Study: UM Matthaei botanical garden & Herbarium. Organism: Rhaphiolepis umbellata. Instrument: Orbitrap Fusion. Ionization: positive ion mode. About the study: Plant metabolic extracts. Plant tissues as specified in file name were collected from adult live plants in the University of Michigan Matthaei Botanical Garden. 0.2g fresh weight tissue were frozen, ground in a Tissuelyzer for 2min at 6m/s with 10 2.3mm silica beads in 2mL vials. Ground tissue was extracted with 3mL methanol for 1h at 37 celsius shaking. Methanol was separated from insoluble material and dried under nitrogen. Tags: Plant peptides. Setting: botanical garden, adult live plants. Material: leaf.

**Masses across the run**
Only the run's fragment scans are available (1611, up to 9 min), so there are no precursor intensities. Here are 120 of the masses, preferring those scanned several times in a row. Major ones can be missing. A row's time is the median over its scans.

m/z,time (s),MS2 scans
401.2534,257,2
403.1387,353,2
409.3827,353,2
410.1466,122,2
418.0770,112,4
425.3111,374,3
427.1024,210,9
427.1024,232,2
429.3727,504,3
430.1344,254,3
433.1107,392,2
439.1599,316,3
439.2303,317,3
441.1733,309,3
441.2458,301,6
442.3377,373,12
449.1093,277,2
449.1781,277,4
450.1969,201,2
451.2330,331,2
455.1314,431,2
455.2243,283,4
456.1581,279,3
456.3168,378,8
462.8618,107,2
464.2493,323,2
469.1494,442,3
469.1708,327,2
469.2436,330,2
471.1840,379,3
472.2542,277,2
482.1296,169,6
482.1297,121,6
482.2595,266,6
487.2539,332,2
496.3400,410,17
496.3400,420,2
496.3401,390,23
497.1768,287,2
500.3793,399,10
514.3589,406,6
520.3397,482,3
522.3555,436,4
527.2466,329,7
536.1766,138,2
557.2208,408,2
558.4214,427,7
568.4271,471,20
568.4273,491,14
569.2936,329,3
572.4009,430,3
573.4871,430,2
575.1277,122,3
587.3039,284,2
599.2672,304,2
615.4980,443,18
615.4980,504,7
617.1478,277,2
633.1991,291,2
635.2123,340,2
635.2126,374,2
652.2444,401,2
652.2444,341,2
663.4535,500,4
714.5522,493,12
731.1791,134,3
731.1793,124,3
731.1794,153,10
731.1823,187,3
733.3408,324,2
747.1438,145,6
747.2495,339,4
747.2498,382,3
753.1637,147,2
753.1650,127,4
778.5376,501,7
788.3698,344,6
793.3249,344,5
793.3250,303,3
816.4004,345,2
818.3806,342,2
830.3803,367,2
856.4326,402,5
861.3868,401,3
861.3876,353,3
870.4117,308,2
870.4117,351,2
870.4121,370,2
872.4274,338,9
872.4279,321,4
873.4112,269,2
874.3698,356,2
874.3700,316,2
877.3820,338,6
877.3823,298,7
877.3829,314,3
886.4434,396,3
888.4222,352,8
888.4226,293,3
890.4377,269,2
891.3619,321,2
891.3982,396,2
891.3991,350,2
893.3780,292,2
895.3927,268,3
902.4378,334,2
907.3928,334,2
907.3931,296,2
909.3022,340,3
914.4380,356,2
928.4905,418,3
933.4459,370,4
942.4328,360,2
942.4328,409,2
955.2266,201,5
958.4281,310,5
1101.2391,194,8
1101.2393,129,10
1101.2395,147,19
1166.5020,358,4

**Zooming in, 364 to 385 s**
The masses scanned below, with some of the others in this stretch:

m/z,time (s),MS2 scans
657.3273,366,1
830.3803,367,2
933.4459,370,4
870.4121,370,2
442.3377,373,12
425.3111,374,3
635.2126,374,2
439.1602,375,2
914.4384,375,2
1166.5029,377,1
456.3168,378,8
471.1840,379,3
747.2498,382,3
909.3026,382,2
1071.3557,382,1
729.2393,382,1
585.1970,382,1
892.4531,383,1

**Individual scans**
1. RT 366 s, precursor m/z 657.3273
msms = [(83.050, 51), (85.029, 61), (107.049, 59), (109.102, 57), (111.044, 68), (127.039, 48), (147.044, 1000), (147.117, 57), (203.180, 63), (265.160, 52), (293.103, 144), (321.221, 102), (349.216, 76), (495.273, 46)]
Tentative formulas, best first: C36H49O11+ 0.76. If right, neutral C36H48O11, [M+H]+. Under C36H49O11+: fragments: 495.273 C30H39O6+, 349.216 C24H29O2+, 321.221 C23H29O+, 293.103 C15H17O6+, 265.160 C19H21O+, 203.180 C15H23+, 147.117 C11H15+, 147.044 C9H7O2+, 127.039 C6H7O3+, 111.044 C6H7O2+, 109.102 C8H13+, 107.049 C7H7O+, 85.029 C4H5O2+, 83.050 C5H7O+.

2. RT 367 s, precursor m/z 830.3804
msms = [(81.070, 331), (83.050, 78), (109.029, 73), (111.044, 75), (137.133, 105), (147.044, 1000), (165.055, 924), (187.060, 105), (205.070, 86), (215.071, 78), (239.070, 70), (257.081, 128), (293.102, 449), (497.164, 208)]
Ion C39H60NO18+, likely [M+NH4]+ of C39H56O18; structure open.
Peaks:
- 81.070 C6H9+
- 83.050 C5H7O+
- 109.029 C6H5O2+
- 111.044 C6H7O2+
- 137.133 C10H17+
- 147.044 C9H7O2+
- 165.055 C9H9O3+
- 187.060 C8H11O5+
- 205.070 C8H13O6+
- 215.071 C13H11O3+
- 239.070 C15H11O3+
- 257.081 C15H13O4+
- 293.102 C15H17O6+
- 497.164 C23H29O12+

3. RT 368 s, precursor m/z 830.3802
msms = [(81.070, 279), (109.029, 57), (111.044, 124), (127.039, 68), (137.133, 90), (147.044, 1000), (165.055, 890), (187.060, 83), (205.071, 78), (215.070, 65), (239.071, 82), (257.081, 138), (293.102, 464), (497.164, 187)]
Ion C39H60NO18+, likely [M+NH4]+ of C39H56O18; structure open.
Peaks:
- 81.070 C6H9+
- 109.029 C6H5O2+
- 111.044 C6H7O2+
- 127.039 C6H7O3+
- 137.133 C10H17+
- 147.044 C9H7O2+
- 165.055 C9H9O3+
- 187.060 C8H11O5+
- 205.071 C8H13O6+
- 215.070 C13H11O3+
- 239.071 C15H11O3+
- 257.081 C15H13O4+
- 293.102 C15H17O6+
- 497.164 C23H29O12+

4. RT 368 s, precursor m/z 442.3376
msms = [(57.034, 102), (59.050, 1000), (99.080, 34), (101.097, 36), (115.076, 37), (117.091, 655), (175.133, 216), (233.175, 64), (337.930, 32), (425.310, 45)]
[M+NH4]+ of C21H44O8, probably PPG (7), CC(O)COC(C)COC(C)COC(C)COC(C)COC(C)COC(C)CO.
Peaks:
- 57.034 C3H5O+
- 59.050 C3H7O+
- 117.091 C6H13O2+
- 175.133 C9H19O3+
- 233.175 C12H25O4+
- 425.310 C21H45O8+
Ranked candidates for C21H44O8 [M+NH4]+:
- PPG (7), CC(O)COC(C)COC(C)COC(C)COC(C)COC(C)COC(C)CO, p=0.86
- CC(O)COCC(C)OCC(C)OCC(C)OCC(C)OCC(C)OCC(C)O, p=0.03
- not listed, p=0.11

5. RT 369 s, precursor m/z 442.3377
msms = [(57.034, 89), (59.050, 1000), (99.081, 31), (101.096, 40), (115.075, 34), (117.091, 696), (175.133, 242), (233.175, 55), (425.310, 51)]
[M+NH4]+ of C21H44O8, probably PPG (7), CC(O)COC(C)COC(C)COC(C)COC(C)COC(C)COC(C)CO. Class: Organooxygen compounds.
Peaks:
- 57.034 C3H5O+
- 59.050 C3H7O+
- 101.096 C6H13O+
- 117.091 C6H13O2+
- 175.133 C9H19O3+
- 233.175 C12H25O4+
- 425.310 C21H45O8+
Ranked candidates for C21H44O8 [M+NH4]+:
- PPG (7), CC(O)COC(C)COC(C)COC(C)COC(C)COC(C)COC(C)CO, p=0.86
- CC(O)COCC(C)OCC(C)OCC(C)OCC(C)OCC(C)OCC(C)O, p=0.03
- not listed, p=0.11

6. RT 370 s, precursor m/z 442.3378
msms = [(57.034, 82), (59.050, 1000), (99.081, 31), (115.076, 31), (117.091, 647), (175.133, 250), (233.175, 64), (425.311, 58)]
[M+NH4]+ of C21H44O8, probably PPG (7), CC(O)COC(C)COC(C)COC(C)COC(C)COC(C)COC(C)CO.
Peaks:
- 57.034 C3H5O+
- 59.050 C3H7O+
- 117.091 C6H13O2+
- 175.133 C9H19O3+
- 233.175 C12H25O4+
- 425.311 C21H45O8+
Ranked candidates for C21H44O8 [M+NH4]+:
- PPG (7), CC(O)COC(C)COC(C)COC(C)COC(C)COC(C)COC(C)CO, p=0.86
- CC(O)COCC(C)OCC(C)OCC(C)OCC(C)OCC(C)OCC(C)O, p=0.03
- not listed, p=0.11

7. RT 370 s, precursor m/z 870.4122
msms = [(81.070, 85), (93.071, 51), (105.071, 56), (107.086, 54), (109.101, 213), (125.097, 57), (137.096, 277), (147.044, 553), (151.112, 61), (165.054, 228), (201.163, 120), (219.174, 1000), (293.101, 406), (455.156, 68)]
Ion C42H64NO18+, likely [M+NH4]+ of C42H60O18; structure open.
Peaks:
- 81.070 C6H9+
- 93.071 C7H9+
- 105.071 C8H9+
- 107.086 C8H11+
- 109.101 C8H13+
- 125.097 C8H13O+
- 137.096 C9H13O+
- 147.044 C9H7O2+
- 151.112 C10H15O+
- 165.054 C9H9O3+
- 201.163 C15H21+
- 219.174 C15H23O+
- 293.101 C15H17O6+
- 455.156 C21H27O11+

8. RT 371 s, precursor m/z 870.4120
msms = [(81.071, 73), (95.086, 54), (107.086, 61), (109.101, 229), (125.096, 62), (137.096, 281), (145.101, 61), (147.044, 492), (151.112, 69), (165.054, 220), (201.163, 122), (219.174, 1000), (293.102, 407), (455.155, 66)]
Ion C42H64NO18+, likely [M+NH4]+ of C42H60O18; structure open.
Peaks:
- 81.071 C6H9+
- 95.086 C7H11+
- 107.086 C8H11+
- 109.101 C8H13+
- 125.096 C8H13O+
- 137.096 C9H13O+
- 145.101 C11H13+
- 147.044 C9H7O2+
- 151.112 C10H15O+
- 165.054 C9H9O3+
- 201.163 C15H21+
- 219.174 C15H23O+
- 293.102 C15H17O6+
- 455.155 C21H27O11+

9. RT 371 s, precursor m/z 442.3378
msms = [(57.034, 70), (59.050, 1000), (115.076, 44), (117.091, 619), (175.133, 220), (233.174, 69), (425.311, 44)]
[M+NH4]+ of C21H44O8, probably PPG (7), CC(O)COC(C)COC(C)COC(C)COC(C)COC(C)COC(C)CO.
Peaks:
- 57.034 C3H5O+
- 59.050 C3H7O+
- 115.076 C6H11O2+
- 117.091 C6H13O2+
- 175.133 C9H19O3+
- 233.174 C12H25O4+
- 425.311 C21H45O8+
Ranked candidates for C21H44O8 [M+NH4]+:
- PPG (7), CC(O)COC(C)COC(C)COC(C)COC(C)COC(C)COC(C)CO, p=0.86
- CC(O)COCC(C)OCC(C)OCC(C)OCC(C)OCC(C)OCC(C)O, p=0.03
- not listed, p=0.11

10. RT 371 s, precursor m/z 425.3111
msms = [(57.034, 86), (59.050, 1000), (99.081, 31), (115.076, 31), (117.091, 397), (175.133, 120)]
Elutes with scan 4, and the two masses fit one molecule, C21H44O8, as [M+NH4]+ there and [M+H]+ here. Level 2: PPG (7) | C21H44O8 | [M+H]+ | CC(O)COC(C)COC(C)COC(C)COC(C)COC(C)COC(C)CO.
Peaks:
- 57.034 C3H5O+
- 59.050 C3H7O+
- 99.081 C6H11O+
- 115.076 C6H11O2+
- 117.091 C6H13O2+
- 175.133 C9H19O3+

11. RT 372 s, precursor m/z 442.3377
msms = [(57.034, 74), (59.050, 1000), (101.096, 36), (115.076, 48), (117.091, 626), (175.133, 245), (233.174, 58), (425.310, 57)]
[M+NH4]+ of C21H44O8, probably PPG (7), CC(O)COC(C)COC(C)COC(C)COC(C)COC(C)COC(C)CO.
Peaks:
- 57.034 C3H5O+
- 59.050 C3H7O+
- 115.076 C6H11O2+
- 117.091 C6H13O2+
- 175.133 C9H19O3+
- 233.174 C12H25O4+
- 425.310 C21H45O8+
Ranked candidates for C21H44O8 [M+NH4]+:
- PPG (7), CC(O)COC(C)COC(C)COC(C)COC(C)COC(C)COC(C)CO, p=0.86
- CC(O)COCC(C)OCC(C)OCC(C)OCC(C)OCC(C)OCC(C)O, p=0.03
- not listed, p=0.11

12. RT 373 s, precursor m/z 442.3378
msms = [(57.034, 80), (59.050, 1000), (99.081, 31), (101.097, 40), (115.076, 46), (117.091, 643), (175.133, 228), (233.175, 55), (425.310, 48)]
[M+NH4]+ of C21H44O8, probably PPG (7), CC(O)COC(C)COC(C)COC(C)COC(C)COC(C)COC(C)CO.
Peaks:
- 57.034 C3H5O+
- 59.050 C3H7O+
- 101.097 C6H13O+
- 115.076 C6H11O2+
- 117.091 C6H13O2+
- 175.133 C9H19O3+
- 233.175 C12H25O4+
Ranked candidates for C21H44O8 [M+NH4]+:
- PPG (7), CC(O)COC(C)COC(C)COC(C)COC(C)COC(C)COC(C)CO, p=0.86
- CC(O)COCC(C)OCC(C)OCC(C)OCC(C)OCC(C)OCC(C)O, p=0.03
- not listed, p=0.11

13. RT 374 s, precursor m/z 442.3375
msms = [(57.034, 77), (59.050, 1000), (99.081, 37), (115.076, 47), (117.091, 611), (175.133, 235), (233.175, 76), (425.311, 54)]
[M+NH4]+ of C21H44O8, probably PPG (7), CC(O)COC(C)COC(C)COC(C)COC(C)COC(C)COC(C)CO.
Peaks:
- 57.034 C3H5O+
- 59.050 C3H7O+
- 115.076 C6H11O2+
- 117.091 C6H13O2+
- 175.133 C9H19O3+
- 233.175 C12H25O4+
- 425.311 C21H45O8+
Ranked candidates for C21H44O8 [M+NH4]+:
- PPG (7), CC(O)COC(C)COC(C)COC(C)COC(C)COC(C)COC(C)CO, p=0.86
- CC(O)COCC(C)OCC(C)OCC(C)OCC(C)OCC(C)OCC(C)O, p=0.03
- not listed, p=0.11

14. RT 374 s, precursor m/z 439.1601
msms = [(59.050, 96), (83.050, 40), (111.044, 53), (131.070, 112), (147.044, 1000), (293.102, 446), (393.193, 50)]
Best ion formula, uncertain: C21H27O10+.
Peaks:
- 59.050 C3H7O+
- 111.044 C6H7O2+
- 131.070 C6H11O3+
- 147.044 C9H7O2+
- 293.102 C15H17O6+

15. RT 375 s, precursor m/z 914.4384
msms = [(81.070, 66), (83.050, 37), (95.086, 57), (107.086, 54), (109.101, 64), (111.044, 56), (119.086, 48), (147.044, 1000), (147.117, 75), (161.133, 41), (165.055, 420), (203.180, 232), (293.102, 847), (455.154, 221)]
By mass alone: 147.117 C11H15+, 109.101 C8H13+, 107.086 C8H11+, 95.086 C7H11+, 81.070 C6H9+.

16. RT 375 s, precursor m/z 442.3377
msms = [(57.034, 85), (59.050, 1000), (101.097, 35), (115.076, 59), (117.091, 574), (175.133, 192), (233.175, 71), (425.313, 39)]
[M+NH4]+ of C21H44O8, probably PPG (7), CC(O)COC(C)COC(C)COC(C)COC(C)COC(C)COC(C)CO. Class: Organooxygen compounds.
Peaks:
- 57.034 C3H5O+
- 59.050 C3H7O+
- 115.076 C6H11O2+
- 117.091 C6H13O2+
- 175.133 C9H19O3+
- 233.175 C12H25O4+
Ranked candidates for C21H44O8 [M+NH4]+:
- PPG (7), CC(O)COC(C)COC(C)COC(C)COC(C)COC(C)COC(C)CO, p=0.86
- CC(O)COCC(C)OCC(C)OCC(C)OCC(C)OCC(C)OCC(C)O, p=0.03
- not listed, p=0.11

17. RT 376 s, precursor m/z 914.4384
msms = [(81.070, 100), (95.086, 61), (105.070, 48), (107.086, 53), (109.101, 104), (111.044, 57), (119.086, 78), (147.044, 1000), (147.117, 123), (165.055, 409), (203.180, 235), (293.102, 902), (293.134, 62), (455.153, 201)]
Best ion formula, uncertain: C42H69NNaO19+. Another ion of the same compound would help confirm this.
Peaks:
- 81.070 C6H9+
- 95.086 C7H11+
- 105.070 C8H9+
- 107.086 C8H11+
- 109.101 C8H13+
- 111.044 C6H7O2+
- 119.086 C9H11+
- 147.044 C9H7O2+
- 147.117 C11H15+
- 165.055 C9H9O3+
- 203.180 C15H23+
- 293.134 C23H17+
- 455.153 C19H28NaO11+

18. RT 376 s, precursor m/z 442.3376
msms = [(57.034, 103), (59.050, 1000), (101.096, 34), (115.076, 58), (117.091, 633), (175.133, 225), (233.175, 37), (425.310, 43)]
[M+NH4]+ of C21H44O8, probably PPG (7), CC(O)COC(C)COC(C)COC(C)COC(C)COC(C)COC(C)CO. Class: Organooxygen compounds.
Peaks:
- 57.034 C3H5O+
- 59.050 C3H7O+
- 115.076 C6H11O2+
- 117.091 C6H13O2+
- 175.133 C9H19O3+
- 425.310 C21H45O8+
Ranked candidates for C21H44O8 [M+NH4]+:
- PPG (7), CC(O)COC(C)COC(C)COC(C)COC(C)COC(C)COC(C)CO, p=0.86
- CC(O)COCC(C)OCC(C)OCC(C)OCC(C)OCC(C)OCC(C)O, p=0.03
- not listed, p=0.11

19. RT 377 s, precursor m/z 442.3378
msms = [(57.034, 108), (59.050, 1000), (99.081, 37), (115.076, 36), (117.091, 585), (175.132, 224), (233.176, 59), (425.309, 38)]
[M+NH4]+ of C21H44O8, probably PPG (7), CC(O)COC(C)COC(C)COC(C)COC(C)COC(C)COC(C)CO.
Peaks:
- 57.034 C3H5O+
- 59.050 C3H7O+
- 117.091 C6H13O2+
- 175.132 C9H19O3+
- 233.176 C12H25O4+
Ranked candidates for C21H44O8 [M+NH4]+:
- PPG (7), CC(O)COC(C)COC(C)COC(C)COC(C)COC(C)COC(C)CO, p=0.86
- CC(O)COCC(C)OCC(C)OCC(C)OCC(C)OCC(C)OCC(C)O, p=0.03
- not listed, p=0.11

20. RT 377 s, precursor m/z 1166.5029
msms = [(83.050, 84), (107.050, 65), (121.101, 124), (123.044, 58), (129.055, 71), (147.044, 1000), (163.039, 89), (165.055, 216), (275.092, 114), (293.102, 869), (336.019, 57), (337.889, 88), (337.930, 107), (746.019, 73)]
By mass alone: 123.044 C7H7O2+, 121.101 C9H13+, 107.050 C7H7O+, 83.050 C5H7O+.

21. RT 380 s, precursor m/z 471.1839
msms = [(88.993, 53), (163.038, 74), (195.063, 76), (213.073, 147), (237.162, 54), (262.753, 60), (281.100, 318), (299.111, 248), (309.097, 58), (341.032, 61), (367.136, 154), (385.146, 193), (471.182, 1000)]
[M+Na]+ of C20H32O11, probably CC(O)CC(=O)OC(C)CC(=O)OC(C)CC(=O)OC(C)CC(=O)OC(C)CC(=O)O.
Peaks:
- 163.038 C9H7O3+
- 195.063 C8H12NaO4+
- 213.073 C8H14NaO5+
- 281.100 C12H18NaO6+
- 299.111 C12H20NaO7+
- 367.136 C16H24NaO8+
- 385.146 C16H26NaO9+
- 471.182 precursor
Ranked candidates for C20H32O11 [M+Na]+:
- CC(O)CC(=O)OC(C)CC(=O)OC(C)CC(=O)OC(C)CC(=O)OC(C)CC(=O)O, p=0.76
- not listed, p=0.24

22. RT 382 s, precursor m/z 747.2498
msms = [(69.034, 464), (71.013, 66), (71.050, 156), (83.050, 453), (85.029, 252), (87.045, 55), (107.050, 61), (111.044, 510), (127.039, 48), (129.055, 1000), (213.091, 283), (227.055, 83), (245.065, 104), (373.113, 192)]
Tentative formulas, best first: C36H43O17+ 0.81. If right, neutral C36H42O17, [M+H]+. Under C36H43O17+: peaks explained: 373.113 C16H21O10+, 245.065 C10H13O7+, 227.055 C10H11O6+, 213.091 C14H13O2+, 129.055 C6H9O3+, 127.039 C6H7O3+, 111.044 C6H7O2+, 107.050 C7H7O+, 87.045 C4H7O2+, 85.029 C4H5O2+, 83.050 C5H7O+, 71.050 C4H7O+, 71.013 C3H3O2+, 69.034 C4H5O+.

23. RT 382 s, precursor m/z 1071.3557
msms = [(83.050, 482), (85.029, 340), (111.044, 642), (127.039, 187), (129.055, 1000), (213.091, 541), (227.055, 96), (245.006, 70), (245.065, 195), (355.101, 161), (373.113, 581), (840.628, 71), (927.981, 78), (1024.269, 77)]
Best ion formula, uncertain: C48H63O27+.
Peaks:
- 83.050 C5H7O+
- 85.029 C4H5O2+
- 111.044 C6H7O2+
- 127.039 C6H7O3+
- 129.055 C6H9O3+
- 213.091 C14H13O2+
- 227.055 C10H11O6+
- 373.113 C16H21O10+

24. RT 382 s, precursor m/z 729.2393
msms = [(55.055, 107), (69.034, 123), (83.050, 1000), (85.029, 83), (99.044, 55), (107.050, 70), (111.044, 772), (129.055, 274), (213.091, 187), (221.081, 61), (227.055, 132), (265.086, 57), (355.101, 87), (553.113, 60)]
Best ion formula, uncertain: C36H41O16+.
Peaks:
- 55.055 C4H7+
- 69.034 C4H5O+
- 83.050 C5H7O+
- 85.029 C4H5O2+
- 99.044 C5H7O2+
- 107.050 C7H7O+
- 111.044 C6H7O2+
- 129.055 C6H9O3+
- 213.091 C14H13O2+
- 221.081 C12H13O4+
- 227.055 C10H11O6+
- 265.086 C17H13O3+

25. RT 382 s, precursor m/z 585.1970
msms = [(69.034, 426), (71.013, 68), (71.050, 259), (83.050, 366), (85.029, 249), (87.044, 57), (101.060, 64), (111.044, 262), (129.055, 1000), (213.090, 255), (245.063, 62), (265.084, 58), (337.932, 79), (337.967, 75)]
Best ion formula, uncertain: C30H33O12+.
Peaks:
- 69.034 C4H5O+
- 71.013 C3H3O2+
- 71.050 C4H7O+
- 83.050 C5H7O+
- 85.029 C4H5O2+
- 87.044 C4H7O2+
- 101.060 C5H9O2+
- 111.044 C6H7O2+
- 129.055 C6H9O3+

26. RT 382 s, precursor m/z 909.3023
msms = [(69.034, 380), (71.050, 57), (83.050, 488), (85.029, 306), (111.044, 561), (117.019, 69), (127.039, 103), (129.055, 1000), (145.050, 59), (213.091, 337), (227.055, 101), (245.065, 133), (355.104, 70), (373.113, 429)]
Best ion formula, uncertain: C42H53O22+.
Peaks:
- 69.034 C4H5O+
- 71.050 C4H7O+
- 83.050 C5H7O+
- 85.029 C4H5O2+
- 111.044 C6H7O2+
- 117.019 C4H5O4+
- 127.039 C6H7O3+
- 129.055 C6H9O3+
- 145.050 C6H9O4+
- 213.091 C14H13O2+
- 227.055 C10H11O6+
- 355.104 C16H19O9+
- 373.113 C16H21O10+

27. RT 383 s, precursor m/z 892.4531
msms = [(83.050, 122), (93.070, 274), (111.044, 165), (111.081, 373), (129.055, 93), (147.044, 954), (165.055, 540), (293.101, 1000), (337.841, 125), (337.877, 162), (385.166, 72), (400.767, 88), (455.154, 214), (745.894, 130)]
By mass alone: 111.081 C7H11O+, 93.070 C7H9+, 83.050 C5H7O+.

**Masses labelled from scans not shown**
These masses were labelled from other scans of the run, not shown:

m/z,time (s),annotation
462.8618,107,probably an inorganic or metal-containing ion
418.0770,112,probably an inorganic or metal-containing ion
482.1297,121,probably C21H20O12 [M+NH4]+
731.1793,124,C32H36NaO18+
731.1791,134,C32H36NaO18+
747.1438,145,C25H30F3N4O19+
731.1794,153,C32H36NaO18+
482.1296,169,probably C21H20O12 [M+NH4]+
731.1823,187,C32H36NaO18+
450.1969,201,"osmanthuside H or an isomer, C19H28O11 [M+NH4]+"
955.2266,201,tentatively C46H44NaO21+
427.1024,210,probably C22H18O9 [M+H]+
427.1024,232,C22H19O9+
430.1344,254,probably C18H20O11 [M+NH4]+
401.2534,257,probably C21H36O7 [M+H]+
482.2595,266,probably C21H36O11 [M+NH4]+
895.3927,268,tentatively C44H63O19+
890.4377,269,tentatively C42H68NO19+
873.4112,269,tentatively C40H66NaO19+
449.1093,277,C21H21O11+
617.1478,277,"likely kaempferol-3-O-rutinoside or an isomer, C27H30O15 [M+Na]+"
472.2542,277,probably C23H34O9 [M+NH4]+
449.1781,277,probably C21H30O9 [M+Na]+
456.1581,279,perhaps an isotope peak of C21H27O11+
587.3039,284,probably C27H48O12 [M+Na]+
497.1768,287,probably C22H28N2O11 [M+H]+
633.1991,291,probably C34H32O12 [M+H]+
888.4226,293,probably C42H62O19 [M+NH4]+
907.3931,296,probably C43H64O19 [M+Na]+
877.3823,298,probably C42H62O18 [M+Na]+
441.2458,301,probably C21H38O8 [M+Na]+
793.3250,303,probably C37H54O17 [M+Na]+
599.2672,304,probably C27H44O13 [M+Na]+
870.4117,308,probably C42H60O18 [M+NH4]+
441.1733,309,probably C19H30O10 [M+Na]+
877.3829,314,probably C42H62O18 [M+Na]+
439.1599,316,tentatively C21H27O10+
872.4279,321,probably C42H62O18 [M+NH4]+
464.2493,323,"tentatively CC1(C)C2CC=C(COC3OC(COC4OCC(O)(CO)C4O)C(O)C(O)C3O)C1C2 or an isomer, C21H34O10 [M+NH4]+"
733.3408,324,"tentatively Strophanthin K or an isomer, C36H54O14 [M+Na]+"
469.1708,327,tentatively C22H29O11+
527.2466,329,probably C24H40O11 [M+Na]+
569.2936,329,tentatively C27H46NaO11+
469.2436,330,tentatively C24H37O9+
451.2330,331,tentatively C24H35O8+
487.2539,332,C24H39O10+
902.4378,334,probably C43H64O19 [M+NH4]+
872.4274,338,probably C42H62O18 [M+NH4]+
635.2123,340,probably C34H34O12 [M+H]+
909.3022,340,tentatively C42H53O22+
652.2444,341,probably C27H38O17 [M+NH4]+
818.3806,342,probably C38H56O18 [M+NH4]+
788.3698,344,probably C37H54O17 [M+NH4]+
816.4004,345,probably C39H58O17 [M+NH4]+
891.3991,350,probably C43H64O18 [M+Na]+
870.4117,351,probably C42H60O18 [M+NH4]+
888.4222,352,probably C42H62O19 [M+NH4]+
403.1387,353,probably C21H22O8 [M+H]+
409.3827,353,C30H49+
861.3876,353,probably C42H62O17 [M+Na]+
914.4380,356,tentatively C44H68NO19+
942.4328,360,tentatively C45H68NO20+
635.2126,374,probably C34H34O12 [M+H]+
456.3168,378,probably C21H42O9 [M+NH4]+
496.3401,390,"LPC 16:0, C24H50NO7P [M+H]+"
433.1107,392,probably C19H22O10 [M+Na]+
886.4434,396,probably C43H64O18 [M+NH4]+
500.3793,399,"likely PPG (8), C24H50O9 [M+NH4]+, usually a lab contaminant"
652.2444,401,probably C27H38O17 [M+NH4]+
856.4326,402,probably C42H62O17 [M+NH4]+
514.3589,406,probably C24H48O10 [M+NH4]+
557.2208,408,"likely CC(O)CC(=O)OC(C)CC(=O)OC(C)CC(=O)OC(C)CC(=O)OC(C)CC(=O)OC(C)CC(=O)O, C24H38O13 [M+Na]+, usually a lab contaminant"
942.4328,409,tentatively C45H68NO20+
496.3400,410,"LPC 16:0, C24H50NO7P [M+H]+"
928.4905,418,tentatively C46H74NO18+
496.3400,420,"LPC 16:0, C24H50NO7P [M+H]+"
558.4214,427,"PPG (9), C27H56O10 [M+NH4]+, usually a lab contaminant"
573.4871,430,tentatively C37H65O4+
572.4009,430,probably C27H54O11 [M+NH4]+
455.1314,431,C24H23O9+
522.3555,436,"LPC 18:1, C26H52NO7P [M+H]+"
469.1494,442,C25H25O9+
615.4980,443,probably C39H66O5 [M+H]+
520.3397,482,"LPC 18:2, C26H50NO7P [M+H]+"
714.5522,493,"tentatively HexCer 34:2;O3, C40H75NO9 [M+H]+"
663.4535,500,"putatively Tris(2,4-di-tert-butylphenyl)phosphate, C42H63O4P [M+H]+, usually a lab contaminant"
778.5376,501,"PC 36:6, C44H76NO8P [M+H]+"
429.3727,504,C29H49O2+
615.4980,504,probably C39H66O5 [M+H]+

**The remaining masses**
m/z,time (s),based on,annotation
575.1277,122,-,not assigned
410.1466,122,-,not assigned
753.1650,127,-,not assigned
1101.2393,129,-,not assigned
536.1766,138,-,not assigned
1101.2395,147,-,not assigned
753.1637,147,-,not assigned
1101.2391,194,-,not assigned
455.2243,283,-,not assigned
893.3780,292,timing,probably [M+Na]+ of the molecule that gives 888.4226 (C42H62O19)
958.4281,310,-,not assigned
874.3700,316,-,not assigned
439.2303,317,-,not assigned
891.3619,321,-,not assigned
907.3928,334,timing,probably [M+Na]+ of the molecule that gives 902.4378 (C43H64O19)
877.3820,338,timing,probably [M+Na]+ of the molecule that gives 872.4274 (C42H62O18)
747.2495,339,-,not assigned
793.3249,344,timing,probably [M+Na]+ of the molecule that gives 788.3698 (C37H54O17)
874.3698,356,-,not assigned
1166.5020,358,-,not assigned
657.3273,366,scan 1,not assigned
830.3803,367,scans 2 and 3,probably C39H56O18 [M+NH4]+
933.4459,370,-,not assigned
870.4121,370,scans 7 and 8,probably C42H60O18 [M+NH4]+
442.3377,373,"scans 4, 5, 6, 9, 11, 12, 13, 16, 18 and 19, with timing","probably [M+NH4]+ of the molecule that gives 425.3111 (putatively PPG (7)), usually a lab contaminant"
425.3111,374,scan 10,"putatively PPG (7), C21H44O8 [M+H]+, usually a lab contaminant"
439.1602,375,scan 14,tentatively C21H27O10+
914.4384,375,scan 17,tentatively C42H69NNaO19+
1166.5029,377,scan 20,not assigned
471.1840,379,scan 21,"likely CC(O)CC(=O)OC(C)CC(=O)OC(C)CC(=O)OC(C)CC(=O)OC(C)CC(=O)O, C20H32O11 [M+Na]+"
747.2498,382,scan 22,not assigned
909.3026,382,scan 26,tentatively C42H53O22+
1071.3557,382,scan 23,tentatively C48H63O27+
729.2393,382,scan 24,tentatively C36H41O16+
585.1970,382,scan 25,tentatively C30H33O12+
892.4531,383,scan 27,not assigned
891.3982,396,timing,probably [M+Na]+ of the molecule that gives 886.4434 (C43H64O18)
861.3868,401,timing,probably [M+Na]+ of the molecule that gives 856.4326 (C42H62O17)
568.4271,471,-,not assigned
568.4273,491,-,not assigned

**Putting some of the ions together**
- At 293 s, 2 masses probably come from one molecule, C42H62O19: 888.4226 [M+NH4]+ and 893.3780 [M+Na]+.
- At 334 s, 2 masses probably come from one molecule, C43H64O19: 902.4378 [M+NH4]+ and 907.3928 [M+Na]+.
- At 338 s, 2 masses probably come from one molecule, C42H62O18: 872.4274 [M+NH4]+ and 877.3820 [M+Na]+.
- At 344 s, 2 masses probably come from one molecule, C37H54O17: 788.3698 [M+NH4]+ and 793.3249 [M+Na]+.
- At 374 s, 2 masses probably come from one molecule, putatively PPG (7) (C21H44O8), usually a lab contaminant: 425.3111 [M+H]+ and 442.3377 [M+NH4]+.
- At 396 s, 2 masses probably come from one molecule, C43H64O18: 886.4434 [M+NH4]+ and 891.3982 [M+Na]+.
- At 402 s, 2 masses probably come from one molecule, C42H62O17: 856.4326 [M+NH4]+ and 861.3868 [M+Na]+.